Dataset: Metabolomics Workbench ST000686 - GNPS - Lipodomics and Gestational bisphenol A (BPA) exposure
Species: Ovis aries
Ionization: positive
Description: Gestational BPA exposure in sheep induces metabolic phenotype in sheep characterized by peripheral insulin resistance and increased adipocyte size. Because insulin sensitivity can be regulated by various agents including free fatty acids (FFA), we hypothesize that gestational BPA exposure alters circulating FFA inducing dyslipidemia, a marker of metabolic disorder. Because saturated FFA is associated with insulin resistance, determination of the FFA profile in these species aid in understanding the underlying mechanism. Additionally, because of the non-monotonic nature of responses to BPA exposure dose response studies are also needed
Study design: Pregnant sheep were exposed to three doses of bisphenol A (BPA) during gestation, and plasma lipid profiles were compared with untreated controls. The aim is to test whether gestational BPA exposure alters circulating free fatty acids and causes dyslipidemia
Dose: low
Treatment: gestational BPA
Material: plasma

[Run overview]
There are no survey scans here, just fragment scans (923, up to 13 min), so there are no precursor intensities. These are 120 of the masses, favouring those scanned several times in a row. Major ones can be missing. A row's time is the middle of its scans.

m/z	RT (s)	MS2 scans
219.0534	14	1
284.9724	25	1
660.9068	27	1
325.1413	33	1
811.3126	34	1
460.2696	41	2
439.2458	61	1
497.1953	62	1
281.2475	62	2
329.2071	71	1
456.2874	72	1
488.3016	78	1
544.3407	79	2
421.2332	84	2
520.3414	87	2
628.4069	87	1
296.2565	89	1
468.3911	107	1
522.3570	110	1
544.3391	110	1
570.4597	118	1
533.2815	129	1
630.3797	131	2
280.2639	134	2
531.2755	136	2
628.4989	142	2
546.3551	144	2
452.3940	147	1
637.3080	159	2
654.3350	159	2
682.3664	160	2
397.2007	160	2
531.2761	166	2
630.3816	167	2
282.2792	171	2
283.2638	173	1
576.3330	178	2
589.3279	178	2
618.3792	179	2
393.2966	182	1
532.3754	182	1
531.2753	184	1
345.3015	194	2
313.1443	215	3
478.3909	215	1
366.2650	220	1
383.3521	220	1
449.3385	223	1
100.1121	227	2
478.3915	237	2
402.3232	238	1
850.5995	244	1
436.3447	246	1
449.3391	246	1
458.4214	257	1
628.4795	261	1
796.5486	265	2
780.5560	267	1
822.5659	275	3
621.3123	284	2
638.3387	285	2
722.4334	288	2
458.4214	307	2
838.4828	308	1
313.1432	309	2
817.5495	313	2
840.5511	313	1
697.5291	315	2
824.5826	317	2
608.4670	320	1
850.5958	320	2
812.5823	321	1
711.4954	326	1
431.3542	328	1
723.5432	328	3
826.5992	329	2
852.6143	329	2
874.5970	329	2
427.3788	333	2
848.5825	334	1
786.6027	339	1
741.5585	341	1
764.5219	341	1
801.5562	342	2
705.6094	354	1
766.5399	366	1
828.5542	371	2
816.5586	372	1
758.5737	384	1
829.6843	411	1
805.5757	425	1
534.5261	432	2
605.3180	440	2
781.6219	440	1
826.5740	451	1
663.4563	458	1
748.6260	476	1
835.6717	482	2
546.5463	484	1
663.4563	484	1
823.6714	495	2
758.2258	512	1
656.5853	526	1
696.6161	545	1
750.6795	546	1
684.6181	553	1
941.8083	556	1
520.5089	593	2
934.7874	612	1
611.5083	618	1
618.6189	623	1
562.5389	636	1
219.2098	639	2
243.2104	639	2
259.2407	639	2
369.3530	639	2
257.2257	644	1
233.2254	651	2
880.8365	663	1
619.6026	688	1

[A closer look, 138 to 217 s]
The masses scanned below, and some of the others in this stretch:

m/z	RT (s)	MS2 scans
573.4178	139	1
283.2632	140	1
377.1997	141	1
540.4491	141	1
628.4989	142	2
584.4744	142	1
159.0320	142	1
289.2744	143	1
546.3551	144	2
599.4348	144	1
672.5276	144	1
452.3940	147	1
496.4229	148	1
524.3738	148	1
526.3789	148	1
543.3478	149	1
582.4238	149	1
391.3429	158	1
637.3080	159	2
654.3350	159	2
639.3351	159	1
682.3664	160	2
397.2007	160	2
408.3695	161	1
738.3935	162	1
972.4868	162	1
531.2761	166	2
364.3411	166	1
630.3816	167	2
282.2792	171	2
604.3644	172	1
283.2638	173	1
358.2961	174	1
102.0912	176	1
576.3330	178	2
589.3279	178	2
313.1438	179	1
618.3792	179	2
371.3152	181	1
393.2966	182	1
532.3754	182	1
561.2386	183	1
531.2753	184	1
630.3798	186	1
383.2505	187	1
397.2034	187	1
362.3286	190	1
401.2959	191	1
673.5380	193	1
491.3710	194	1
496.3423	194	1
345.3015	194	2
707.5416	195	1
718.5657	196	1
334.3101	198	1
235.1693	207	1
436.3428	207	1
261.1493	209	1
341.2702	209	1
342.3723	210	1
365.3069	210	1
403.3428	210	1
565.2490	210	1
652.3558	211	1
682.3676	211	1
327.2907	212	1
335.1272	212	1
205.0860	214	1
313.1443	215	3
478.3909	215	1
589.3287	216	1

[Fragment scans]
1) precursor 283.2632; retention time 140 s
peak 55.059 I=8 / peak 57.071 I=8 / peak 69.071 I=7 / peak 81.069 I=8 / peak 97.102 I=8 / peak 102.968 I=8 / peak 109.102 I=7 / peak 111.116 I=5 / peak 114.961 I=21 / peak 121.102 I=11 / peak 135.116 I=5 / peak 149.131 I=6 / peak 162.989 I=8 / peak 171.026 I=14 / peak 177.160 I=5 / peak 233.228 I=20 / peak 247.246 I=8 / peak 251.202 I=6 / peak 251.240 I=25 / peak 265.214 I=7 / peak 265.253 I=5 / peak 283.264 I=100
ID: Ion formula C18H35O2+; adduct and structure open.

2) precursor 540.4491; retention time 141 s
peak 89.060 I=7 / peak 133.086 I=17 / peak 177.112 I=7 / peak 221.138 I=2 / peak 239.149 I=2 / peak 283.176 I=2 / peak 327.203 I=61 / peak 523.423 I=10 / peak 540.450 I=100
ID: C28H62NO8+; most likely C28H58O8 as [M+NH4]+. No structure assigned. Estimated probability 0.87.
Candidates for C28H58O8 [M+NH4]+, with the chance of each: CCCCCCCCCCCCCCOCCOCCOCCOCCOCCOCCOCCO 0.26 | CCCCCCCCCCCCC(C)OCCOCCOCCOCCOCCOCCOCCO (in silico) 0.06 | something else 0.68
Peaks: 540.450 precursor | 523.423 C28H59O8+ | 327.203 C14H31O8+

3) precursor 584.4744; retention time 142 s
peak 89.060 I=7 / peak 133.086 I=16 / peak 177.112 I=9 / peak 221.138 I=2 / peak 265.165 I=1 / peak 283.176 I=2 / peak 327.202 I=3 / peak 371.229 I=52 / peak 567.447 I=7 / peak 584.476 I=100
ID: C30H66NO9+; most likely C30H62O9 as [M+NH4]+. No structure assigned. Estimated probability 0.81.
Candidates for C30H62O9 [M+NH4]+, with the chance of each: CCCCCCCCCCCCCCOCCOCCOCCOCCOCCOCCOCCOCCO 0.43 | CCCCCCCCCCCCC(C)OCCOCCOCCOCCOCCOCCOCCOCCO (in silico) 0.05 | something else 0.52
Peaks: 584.476 precursor | 567.447 C30H63O9+ | 371.229 C16H35O9+ | 327.202 C14H31O8+ | 221.138 C10H21O5+ | 177.112 C8H17O4+ | 133.086 C6H13O3+ | 89.060 C4H9O2+

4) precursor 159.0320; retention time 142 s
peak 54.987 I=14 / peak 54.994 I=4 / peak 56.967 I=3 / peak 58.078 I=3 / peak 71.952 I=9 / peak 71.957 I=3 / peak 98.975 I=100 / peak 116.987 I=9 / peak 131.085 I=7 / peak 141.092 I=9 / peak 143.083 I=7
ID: Likely inorganic or metal-containing ion. Estimated probability 0.80.

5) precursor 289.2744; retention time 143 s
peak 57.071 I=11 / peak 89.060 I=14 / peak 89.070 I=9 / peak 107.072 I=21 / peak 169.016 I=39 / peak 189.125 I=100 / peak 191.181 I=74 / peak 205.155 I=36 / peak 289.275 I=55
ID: Ion formula probably C17H37O3+. Another ion of the same compound would help confirm this.

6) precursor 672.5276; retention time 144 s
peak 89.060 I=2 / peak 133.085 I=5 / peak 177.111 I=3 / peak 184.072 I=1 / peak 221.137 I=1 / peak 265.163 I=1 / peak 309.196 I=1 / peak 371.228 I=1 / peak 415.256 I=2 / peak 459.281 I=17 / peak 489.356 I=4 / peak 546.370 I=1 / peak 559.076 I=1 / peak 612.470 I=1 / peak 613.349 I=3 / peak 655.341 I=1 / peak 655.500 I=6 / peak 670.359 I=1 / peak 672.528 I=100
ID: C34H74NO11+; most likely C34H70O11 as [M+NH4]+. No structure assigned. Estimated probability 0.84.
Candidates for C34H70O11 [M+NH4]+, with the chance of each: CCCCCCCCCCCCCCOCCOCCOCCOCCOCCOCCOCCOCCOCCOCCO 0.35 | CCCCCCCCCCCCC(C)OCCOCCOCCOCCOCCOCCOCCOCCOCCOCCO (in silico) 0.05 | something else 0.60
Peaks: 672.528 precursor | 655.500 C34H71O11+ | 612.470 C31H66NO10+ | 459.281 C20H43O11+ | 415.256 C18H39O10+ | 371.228 C16H35O9+ | 265.163 C12H25O6+ | 221.137 C10H21O5+ | 177.111 C8H17O4+ | 133.085 C6H13O3+ | 89.060 C4H9O2+

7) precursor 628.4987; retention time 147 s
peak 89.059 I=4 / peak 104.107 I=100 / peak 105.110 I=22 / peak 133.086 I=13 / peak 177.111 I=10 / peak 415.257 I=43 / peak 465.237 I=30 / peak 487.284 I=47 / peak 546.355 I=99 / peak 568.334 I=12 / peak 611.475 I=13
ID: Ion formula probably C32H70NO10+.

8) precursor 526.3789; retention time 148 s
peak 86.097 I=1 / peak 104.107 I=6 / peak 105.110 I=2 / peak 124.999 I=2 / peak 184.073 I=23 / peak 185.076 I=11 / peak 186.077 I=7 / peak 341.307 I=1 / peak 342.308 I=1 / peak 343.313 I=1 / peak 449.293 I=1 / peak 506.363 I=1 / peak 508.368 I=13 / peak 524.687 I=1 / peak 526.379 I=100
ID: Ion formula probably C26H55NO7P+. What was isolated is the M+2 isotope of that ion.

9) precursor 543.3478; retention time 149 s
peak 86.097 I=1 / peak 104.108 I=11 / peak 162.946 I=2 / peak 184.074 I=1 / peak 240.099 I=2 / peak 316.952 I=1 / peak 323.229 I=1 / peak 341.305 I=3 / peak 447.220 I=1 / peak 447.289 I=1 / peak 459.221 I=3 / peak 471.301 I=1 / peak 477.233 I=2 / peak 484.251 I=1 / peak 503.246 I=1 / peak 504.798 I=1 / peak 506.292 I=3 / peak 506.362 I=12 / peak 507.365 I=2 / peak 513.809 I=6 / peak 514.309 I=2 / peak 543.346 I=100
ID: Ion formula probably C27H53NaO7P+. Another ion of the same compound would help confirm this.

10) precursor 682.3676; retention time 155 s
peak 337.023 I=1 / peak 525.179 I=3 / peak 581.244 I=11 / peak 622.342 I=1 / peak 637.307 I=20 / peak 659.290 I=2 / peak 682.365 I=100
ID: Neutral losses: C2H7N to 637.307. Tentative formulas, best first: C31H56NO15+ 0.24.

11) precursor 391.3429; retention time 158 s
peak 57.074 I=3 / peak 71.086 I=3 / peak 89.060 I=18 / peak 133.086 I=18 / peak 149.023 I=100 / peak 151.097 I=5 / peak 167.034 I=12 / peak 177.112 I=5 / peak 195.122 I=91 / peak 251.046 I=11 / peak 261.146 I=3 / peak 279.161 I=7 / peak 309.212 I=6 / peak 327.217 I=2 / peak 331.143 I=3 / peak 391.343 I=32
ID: C22H47O5+; most likely C22H46O5 as [M+H]+. No structure assigned. Estimated probability 0.92.
Candidates for C22H46O5 [M+H]+, with the chance of each: 2-[2-[2-(2-tetradecoxyethoxy)ethoxy]ethoxy]ethanol, CCCCCCCCCCCCCCOCCOCCOCCOCCO 0.38 | CCCCCCCCCCCCC(C)OCCOCCOCCOCCO (in silico) 0.03 | something else 0.59
Peaks: 391.343 precursor | 195.122 C8H19O5+ | 151.097 C6H15O4+

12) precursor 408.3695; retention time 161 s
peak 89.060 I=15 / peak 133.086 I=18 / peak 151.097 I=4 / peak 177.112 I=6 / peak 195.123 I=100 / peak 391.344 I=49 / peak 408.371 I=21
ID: Appears at about the same time as scan 11, and the two masses fit one molecule, C22H46O5, as [M+H]+ there and [M+NH4]+ here. Tentatively 2-[2-[2-(2-tetradecoxyethoxy)ethoxy]ethoxy]ethanol, CCCCCCCCCCCCCCOCCOCCOCCOCCO or a related isomer (C22H46O5, [M+NH4]+). Estimated probability 0.51.
Peaks: 408.371 precursor | 391.344 C22H47O5+ | 195.123 C8H19O5+ | 151.097 C6H15O4+

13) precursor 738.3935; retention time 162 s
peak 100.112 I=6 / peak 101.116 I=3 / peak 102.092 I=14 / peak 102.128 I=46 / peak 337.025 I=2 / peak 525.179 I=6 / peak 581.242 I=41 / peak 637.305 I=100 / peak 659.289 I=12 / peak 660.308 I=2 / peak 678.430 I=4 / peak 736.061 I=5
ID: Low-mass fragments fit 102.128 C6H16N+, 102.092 C5H12NO+, 100.112 C6H14N+.

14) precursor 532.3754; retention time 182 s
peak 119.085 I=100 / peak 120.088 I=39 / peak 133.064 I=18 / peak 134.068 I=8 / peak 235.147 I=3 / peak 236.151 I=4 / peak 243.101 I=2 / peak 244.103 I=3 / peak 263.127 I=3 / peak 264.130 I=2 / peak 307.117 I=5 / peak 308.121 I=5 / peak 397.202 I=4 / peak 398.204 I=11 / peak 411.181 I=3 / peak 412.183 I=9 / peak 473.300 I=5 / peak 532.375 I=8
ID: Tentatively the lipid LPC O-18:0 (C26H56NO6P, [M+Na]+). Another ion of the same compound would help confirm this. Estimated probability 0.54.
Peaks: 532.375 precursor | 473.300 C23H47NaO6P+ | 308.121 C10H24NNaO6P+ | 133.064 C9H9O+ | 119.085 C9H11+

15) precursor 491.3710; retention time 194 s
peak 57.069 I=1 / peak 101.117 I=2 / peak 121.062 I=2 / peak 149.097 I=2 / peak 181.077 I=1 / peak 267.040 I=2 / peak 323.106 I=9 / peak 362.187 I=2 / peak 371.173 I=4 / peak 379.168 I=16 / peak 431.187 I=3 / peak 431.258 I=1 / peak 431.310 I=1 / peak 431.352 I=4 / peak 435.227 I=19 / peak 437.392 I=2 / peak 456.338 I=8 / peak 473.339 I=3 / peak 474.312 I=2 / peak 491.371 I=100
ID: Low-mass fragments fit 149.097 C10H13O+, 57.069 C4H9+.

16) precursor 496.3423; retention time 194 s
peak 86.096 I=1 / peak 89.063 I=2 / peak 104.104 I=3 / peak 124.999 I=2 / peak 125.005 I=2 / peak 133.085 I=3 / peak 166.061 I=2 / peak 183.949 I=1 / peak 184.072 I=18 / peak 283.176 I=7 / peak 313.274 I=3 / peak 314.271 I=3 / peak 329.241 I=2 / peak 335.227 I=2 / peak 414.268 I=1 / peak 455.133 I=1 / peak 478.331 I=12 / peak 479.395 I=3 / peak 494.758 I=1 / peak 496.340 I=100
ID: Ion formula C24H51NO7P+; adduct and structure open. Estimated probability 1.00.
Peaks: 496.340 precursor | 478.331 C24H49NO6P+ | 314.271 C18H36NO3+ | 313.274 C19H37O3+ | 184.072 C5H15NO4P+ | 124.999 C2H6O4P+ | 86.096 C5H12N+

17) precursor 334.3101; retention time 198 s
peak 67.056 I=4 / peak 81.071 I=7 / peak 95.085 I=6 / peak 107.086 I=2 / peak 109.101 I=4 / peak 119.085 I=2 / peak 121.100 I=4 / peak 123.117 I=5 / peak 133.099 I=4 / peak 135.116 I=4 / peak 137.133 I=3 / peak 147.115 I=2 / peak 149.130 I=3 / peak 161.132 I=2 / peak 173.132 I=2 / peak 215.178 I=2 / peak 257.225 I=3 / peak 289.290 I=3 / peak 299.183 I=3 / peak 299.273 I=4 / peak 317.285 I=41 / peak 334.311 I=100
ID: Ion formula C22H40NO+; adduct and structure open. Estimated probability 0.99.
Peaks: 334.311 precursor | 317.285 C22H37O+ | 299.273 C22H35+ | 289.290 C21H37+ | 257.225 C19H29+ | 173.132 C13H17+ | 161.132 C12H17+ | 137.133 C10H17+ | 135.116 C10H15+ | 123.117 C9H15+ | 121.100 C9H13+ | 119.085 C9H11+ | 109.101 C8H13+ | 107.086 C8H11+ | 95.085 C7H11+ | 81.071 C6H9+

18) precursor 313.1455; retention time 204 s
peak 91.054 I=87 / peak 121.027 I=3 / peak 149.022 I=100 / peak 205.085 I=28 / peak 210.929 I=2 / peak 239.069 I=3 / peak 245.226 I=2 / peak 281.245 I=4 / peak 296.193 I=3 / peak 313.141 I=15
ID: [M+H]+ of C19H20O4; probably Benzyl butyl phthalate, CCCCOC(=O)c1ccccc1C(=O)OCc1ccccc1 or a near isomer. Estimated probability 0.90. Likely class: Benzene and substituted derivatives.
Peaks: 313.141 precursor | 205.085 C12H13O3+ | 149.022 C8H5O3+ | 91.054 C7H7+

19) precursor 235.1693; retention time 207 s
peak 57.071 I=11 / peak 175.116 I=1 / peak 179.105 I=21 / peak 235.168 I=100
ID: C15H23O2+; most likely C15H22O2 as [M+H]+. No structure assigned. Estimated probability 0.91.
Candidates for C15H22O2 [M+H]+, with the chance of each: 3,5-Ditert-butyl-4-hydroxybenzaldehyde, CC(C)(C)c1cc(C=O)cc(C(C)(C)C)c1O 0.44 | 3,5-Di-tert-butylsalicylaldehyde, CC(C)(C)c1cc(C=O)c(O)c(C(C)(C)C)c1 0.12 | something else 0.44
Peaks: 235.168 precursor | 179.105 C11H15O2+

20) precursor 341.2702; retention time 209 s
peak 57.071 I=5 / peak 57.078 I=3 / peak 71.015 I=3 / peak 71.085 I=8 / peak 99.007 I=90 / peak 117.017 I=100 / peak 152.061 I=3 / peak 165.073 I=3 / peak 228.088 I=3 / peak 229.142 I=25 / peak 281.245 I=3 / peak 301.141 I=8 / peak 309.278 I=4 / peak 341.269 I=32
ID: [M+H]+ of C20H36O4, probably Bis(2-ethylhexyl), CCCCC(CC)COC(=O)C=CC(=O)OCC(CC)CCCC. Estimated probability 0.79.
Candidates for C20H36O4 [M+H]+, with the chance of each: Bis(2-ethylhexyl), CCCCC(CC)COC(=O)C=CC(=O)OCC(CC)CCCC 0.79 | something else 0.21
Peaks: 341.269 precursor | 229.142 C12H21O4+ (*OC(=O)C=CC(=O)OCC(CC)CCCC) | 117.017 C4H5O4+ | 99.007 C4H3O3+ | 71.085 C5H11+ | 57.071 C4H9+ (*CCCC)

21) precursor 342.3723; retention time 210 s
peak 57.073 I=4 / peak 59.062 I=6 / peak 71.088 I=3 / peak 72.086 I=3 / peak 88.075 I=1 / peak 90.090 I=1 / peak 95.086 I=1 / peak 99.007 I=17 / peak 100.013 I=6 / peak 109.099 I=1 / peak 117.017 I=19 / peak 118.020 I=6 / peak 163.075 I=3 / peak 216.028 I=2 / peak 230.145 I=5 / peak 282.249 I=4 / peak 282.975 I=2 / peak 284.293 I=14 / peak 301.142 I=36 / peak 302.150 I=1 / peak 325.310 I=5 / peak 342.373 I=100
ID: Low-mass fragments fit 99.007 C4H3O3+, 59.062 C2H7N2+.

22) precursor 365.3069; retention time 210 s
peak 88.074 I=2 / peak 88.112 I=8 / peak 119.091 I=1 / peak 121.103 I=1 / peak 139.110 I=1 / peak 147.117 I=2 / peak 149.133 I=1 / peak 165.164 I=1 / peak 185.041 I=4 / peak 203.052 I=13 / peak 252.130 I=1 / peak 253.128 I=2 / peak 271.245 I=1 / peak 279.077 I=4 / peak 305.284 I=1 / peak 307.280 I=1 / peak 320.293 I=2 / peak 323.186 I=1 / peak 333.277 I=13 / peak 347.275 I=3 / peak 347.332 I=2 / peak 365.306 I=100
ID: Neutral losses: CH4O to 333.277. Low-mass fragments fit 165.164 C12H21+, 149.133 C11H17+, 147.117 C11H15+, 88.112 C5H14N+, 88.074 C4H10NO+.

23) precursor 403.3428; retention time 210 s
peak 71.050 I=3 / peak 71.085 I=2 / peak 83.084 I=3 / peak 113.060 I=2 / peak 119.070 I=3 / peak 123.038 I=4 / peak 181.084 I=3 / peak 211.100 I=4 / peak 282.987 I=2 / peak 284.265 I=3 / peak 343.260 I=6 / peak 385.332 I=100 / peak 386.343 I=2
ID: C23H47O5+; most likely C23H46O5 as [M+H]+. No structure assigned. Estimated probability 0.90. Likely class: Fatty Acyls. This scan alone may not settle the call.
Candidates for C23H46O5 [M+H]+, with the chance of each: [3-hydroxy-2,2-bis(hydroxymethyl)propyl] octadecanoate, CCCCCCCCCCCCCCCCCC(=O)OCC(CO)(CO)CO 0.13 | CC(CCC(C(=O)OCC(CO)(CO)CO)C(C)CC(C)(C)C)CC(C)(C)C 0.03 | something else 0.84
Peaks: 385.332 C23H45O4+

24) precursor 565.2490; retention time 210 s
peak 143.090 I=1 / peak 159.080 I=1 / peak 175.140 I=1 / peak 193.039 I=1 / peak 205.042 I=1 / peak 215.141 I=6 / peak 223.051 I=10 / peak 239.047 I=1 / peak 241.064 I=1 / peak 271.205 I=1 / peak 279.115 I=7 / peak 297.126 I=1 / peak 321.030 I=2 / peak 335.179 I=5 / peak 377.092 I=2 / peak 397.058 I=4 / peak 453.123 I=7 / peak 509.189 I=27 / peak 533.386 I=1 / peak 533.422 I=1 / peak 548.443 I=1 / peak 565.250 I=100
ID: Ion formula probably C29H43O7P2+. Estimated probability 0.58.
Peaks: 565.250 precursor | 453.123 C21H27O7P2+ | 397.058 C17H19O7P2+ | 377.092 C15H23O7P2+ | 321.030 C11H15O7P2+ | 215.141 C15H19O+

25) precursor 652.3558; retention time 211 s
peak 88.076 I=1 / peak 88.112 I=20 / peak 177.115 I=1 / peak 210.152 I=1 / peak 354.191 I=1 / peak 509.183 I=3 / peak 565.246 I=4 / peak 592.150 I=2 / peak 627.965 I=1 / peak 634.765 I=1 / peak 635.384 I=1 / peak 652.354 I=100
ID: Low-mass fragments fit 88.112 C5H14N+, 88.076 C4H10NO+. Tentative formulas, best first: C34H56NO7P2+ 0.10.

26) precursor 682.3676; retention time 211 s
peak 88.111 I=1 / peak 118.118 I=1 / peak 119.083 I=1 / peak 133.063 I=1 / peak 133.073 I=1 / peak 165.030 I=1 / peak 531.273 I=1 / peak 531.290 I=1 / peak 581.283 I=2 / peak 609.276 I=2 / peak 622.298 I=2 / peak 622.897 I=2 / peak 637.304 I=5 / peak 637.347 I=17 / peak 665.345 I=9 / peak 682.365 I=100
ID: Neutral losses: CH3NO to 637.347, C2H7N to 637.304. Low-mass fragments fit 88.111 C5H14N+.

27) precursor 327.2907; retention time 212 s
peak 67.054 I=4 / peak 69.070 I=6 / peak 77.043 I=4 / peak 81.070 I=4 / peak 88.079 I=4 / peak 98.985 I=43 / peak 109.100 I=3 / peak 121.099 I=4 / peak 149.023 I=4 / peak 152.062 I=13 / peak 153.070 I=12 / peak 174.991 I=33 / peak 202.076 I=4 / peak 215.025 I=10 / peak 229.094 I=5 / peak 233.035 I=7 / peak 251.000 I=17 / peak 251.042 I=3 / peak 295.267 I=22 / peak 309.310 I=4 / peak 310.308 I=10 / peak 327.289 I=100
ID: Low-mass fragments fit 81.070 C6H9+, 69.070 C5H9+, 67.054 C5H7+.

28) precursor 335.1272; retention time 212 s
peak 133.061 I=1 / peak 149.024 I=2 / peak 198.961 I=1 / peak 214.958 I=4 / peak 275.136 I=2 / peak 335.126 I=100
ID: Appears at about the same time as scan 18, and together they fit one molecule, C19H20O4, as [M+H]+ there and [M+Na]+ here. The ion is then C19H20NaO4+.

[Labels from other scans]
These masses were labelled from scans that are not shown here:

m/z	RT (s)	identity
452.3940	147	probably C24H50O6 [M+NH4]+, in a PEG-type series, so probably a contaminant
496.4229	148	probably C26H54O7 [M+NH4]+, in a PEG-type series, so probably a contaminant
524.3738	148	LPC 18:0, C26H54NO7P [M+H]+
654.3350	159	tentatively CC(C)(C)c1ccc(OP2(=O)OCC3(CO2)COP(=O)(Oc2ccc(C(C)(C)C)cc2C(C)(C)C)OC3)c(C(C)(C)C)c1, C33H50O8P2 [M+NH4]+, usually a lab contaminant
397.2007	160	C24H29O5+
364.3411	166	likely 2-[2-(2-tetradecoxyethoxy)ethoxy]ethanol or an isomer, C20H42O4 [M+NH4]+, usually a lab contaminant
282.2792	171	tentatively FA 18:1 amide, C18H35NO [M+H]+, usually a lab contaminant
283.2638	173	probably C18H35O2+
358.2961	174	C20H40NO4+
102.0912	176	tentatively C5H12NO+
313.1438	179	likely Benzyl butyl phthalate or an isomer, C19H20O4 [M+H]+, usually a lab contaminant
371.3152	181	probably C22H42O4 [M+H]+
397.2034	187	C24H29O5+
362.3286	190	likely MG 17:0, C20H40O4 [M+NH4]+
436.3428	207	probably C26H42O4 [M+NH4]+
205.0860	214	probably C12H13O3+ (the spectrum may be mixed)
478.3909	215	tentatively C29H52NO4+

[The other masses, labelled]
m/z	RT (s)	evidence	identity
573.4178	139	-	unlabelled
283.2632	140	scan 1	probably C18H35O2+
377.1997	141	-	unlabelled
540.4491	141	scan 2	probably C28H58O8 [M+NH4]+, in a PEG-type series, so probably a contaminant
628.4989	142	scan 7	tentatively C32H70NO10+, in a PEG-type series, so probably a contaminant
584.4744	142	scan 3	probably C30H62O9 [M+NH4]+, in a PEG-type series, so probably a contaminant
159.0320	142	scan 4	probably an inorganic or metal-containing ion
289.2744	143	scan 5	tentatively C17H37O3+, in a PEG-type series, so probably a contaminant
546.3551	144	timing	probably [M+Na]+ of the molecule that gives 524.3738 (LPC 18:0)
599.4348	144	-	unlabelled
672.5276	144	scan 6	probably C34H70O11 [M+NH4]+, in a PEG-type series, so probably a contaminant
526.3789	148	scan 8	perhaps an isotope peak of C26H55NO7P+
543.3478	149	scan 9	tentatively C27H53NaO7P+
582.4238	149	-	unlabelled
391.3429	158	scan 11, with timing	probably [M+H]+ of the molecule that gives 408.3695 (C22H46O5), usually a lab contaminant
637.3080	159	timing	probably [M+H]+ of the molecule that gives 654.3350 (C33H50O8P2), usually a lab contaminant
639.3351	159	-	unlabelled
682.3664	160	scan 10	unlabelled
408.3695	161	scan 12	tentatively 2-[2-[2-(2-tetradecoxyethoxy)ethoxy]ethoxy]ethanol or an isomer, C22H46O5 [M+NH4]+, usually a lab contaminant
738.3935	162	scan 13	unlabelled
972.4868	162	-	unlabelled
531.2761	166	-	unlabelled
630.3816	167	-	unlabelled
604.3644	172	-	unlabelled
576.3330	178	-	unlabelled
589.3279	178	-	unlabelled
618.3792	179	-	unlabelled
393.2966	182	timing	probably [M+Na]+ of the molecule that gives 371.3152 (C22H42O4)
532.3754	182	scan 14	tentatively LPC O-18:0, C26H56NO6P [M+Na]+
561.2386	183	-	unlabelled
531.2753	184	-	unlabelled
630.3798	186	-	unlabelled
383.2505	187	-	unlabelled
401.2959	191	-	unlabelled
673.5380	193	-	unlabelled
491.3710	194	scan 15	unlabelled
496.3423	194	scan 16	C24H51NO7P+
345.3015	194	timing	probably [M+H]+ of the molecule that gives 362.3286 (likely MG 17:0)
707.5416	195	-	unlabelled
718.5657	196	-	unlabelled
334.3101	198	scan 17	C22H40NO+
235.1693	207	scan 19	probably C15H22O2 [M+H]+
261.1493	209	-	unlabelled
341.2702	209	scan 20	likely Bis(2-ethylhexyl), C20H36O4 [M+H]+, usually a lab contaminant
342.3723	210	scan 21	unlabelled
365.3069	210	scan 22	unlabelled
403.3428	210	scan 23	probably C23H46O5 [M+H]+
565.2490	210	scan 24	tentatively C29H43O7P2+
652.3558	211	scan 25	unlabelled
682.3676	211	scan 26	unlabelled
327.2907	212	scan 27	unlabelled
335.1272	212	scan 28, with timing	probably [M+Na]+ of the molecule that gives 313.1443 (likely Benzyl butyl phthalate or an isomer), usually a lab contaminant
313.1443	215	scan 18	likely Benzyl butyl phthalate or an isomer, C19H20O4 [M+H]+, usually a lab contaminant
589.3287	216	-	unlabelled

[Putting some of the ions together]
- At 148 s, 2 masses probably come from one molecule, LPC 18:0 (C26H54NO7P): 524.3738 [M+H]+ and 546.3551 [M+Na]+.
- At 159 s, 2 masses probably come from one molecule, tentatively CC(C)(C)c1ccc(OP2(=O)OCC3(CO2)COP(=O)(Oc2ccc(C(C)(C)C)cc2C(C)(C)C)OC3)c(C(C)(C)C)c1 (C33H50O8P2), usually a lab contaminant: 654.3350 [M+NH4]+ and 637.3080 [M+H]+.
- At 161 s, 2 masses probably come from one molecule, tentatively 2-[2-[2-(2-tetradecoxyethoxy)ethoxy]ethoxy]ethanol or an isomer (C22H46O5), usually a lab contaminant: 408.3695 [M+NH4]+ and 391.3429 [M+H]+.
- At 181 s, 2 masses probably come from one molecule, C22H42O4: 371.3152 [M+H]+ and 393.2966 [M+Na]+.
- At 190 s, 2 masses probably come from one molecule, likely MG 17:0 (C20H40O4): 362.3286 [M+NH4]+ and 345.3015 [M+H]+.
- At 215 s, 2 masses probably come from one molecule, likely Benzyl butyl phthalate or an isomer (C19H20O4), usually a lab contaminant: 313.1443 [M+H]+ and 335.1272 [M+Na]+.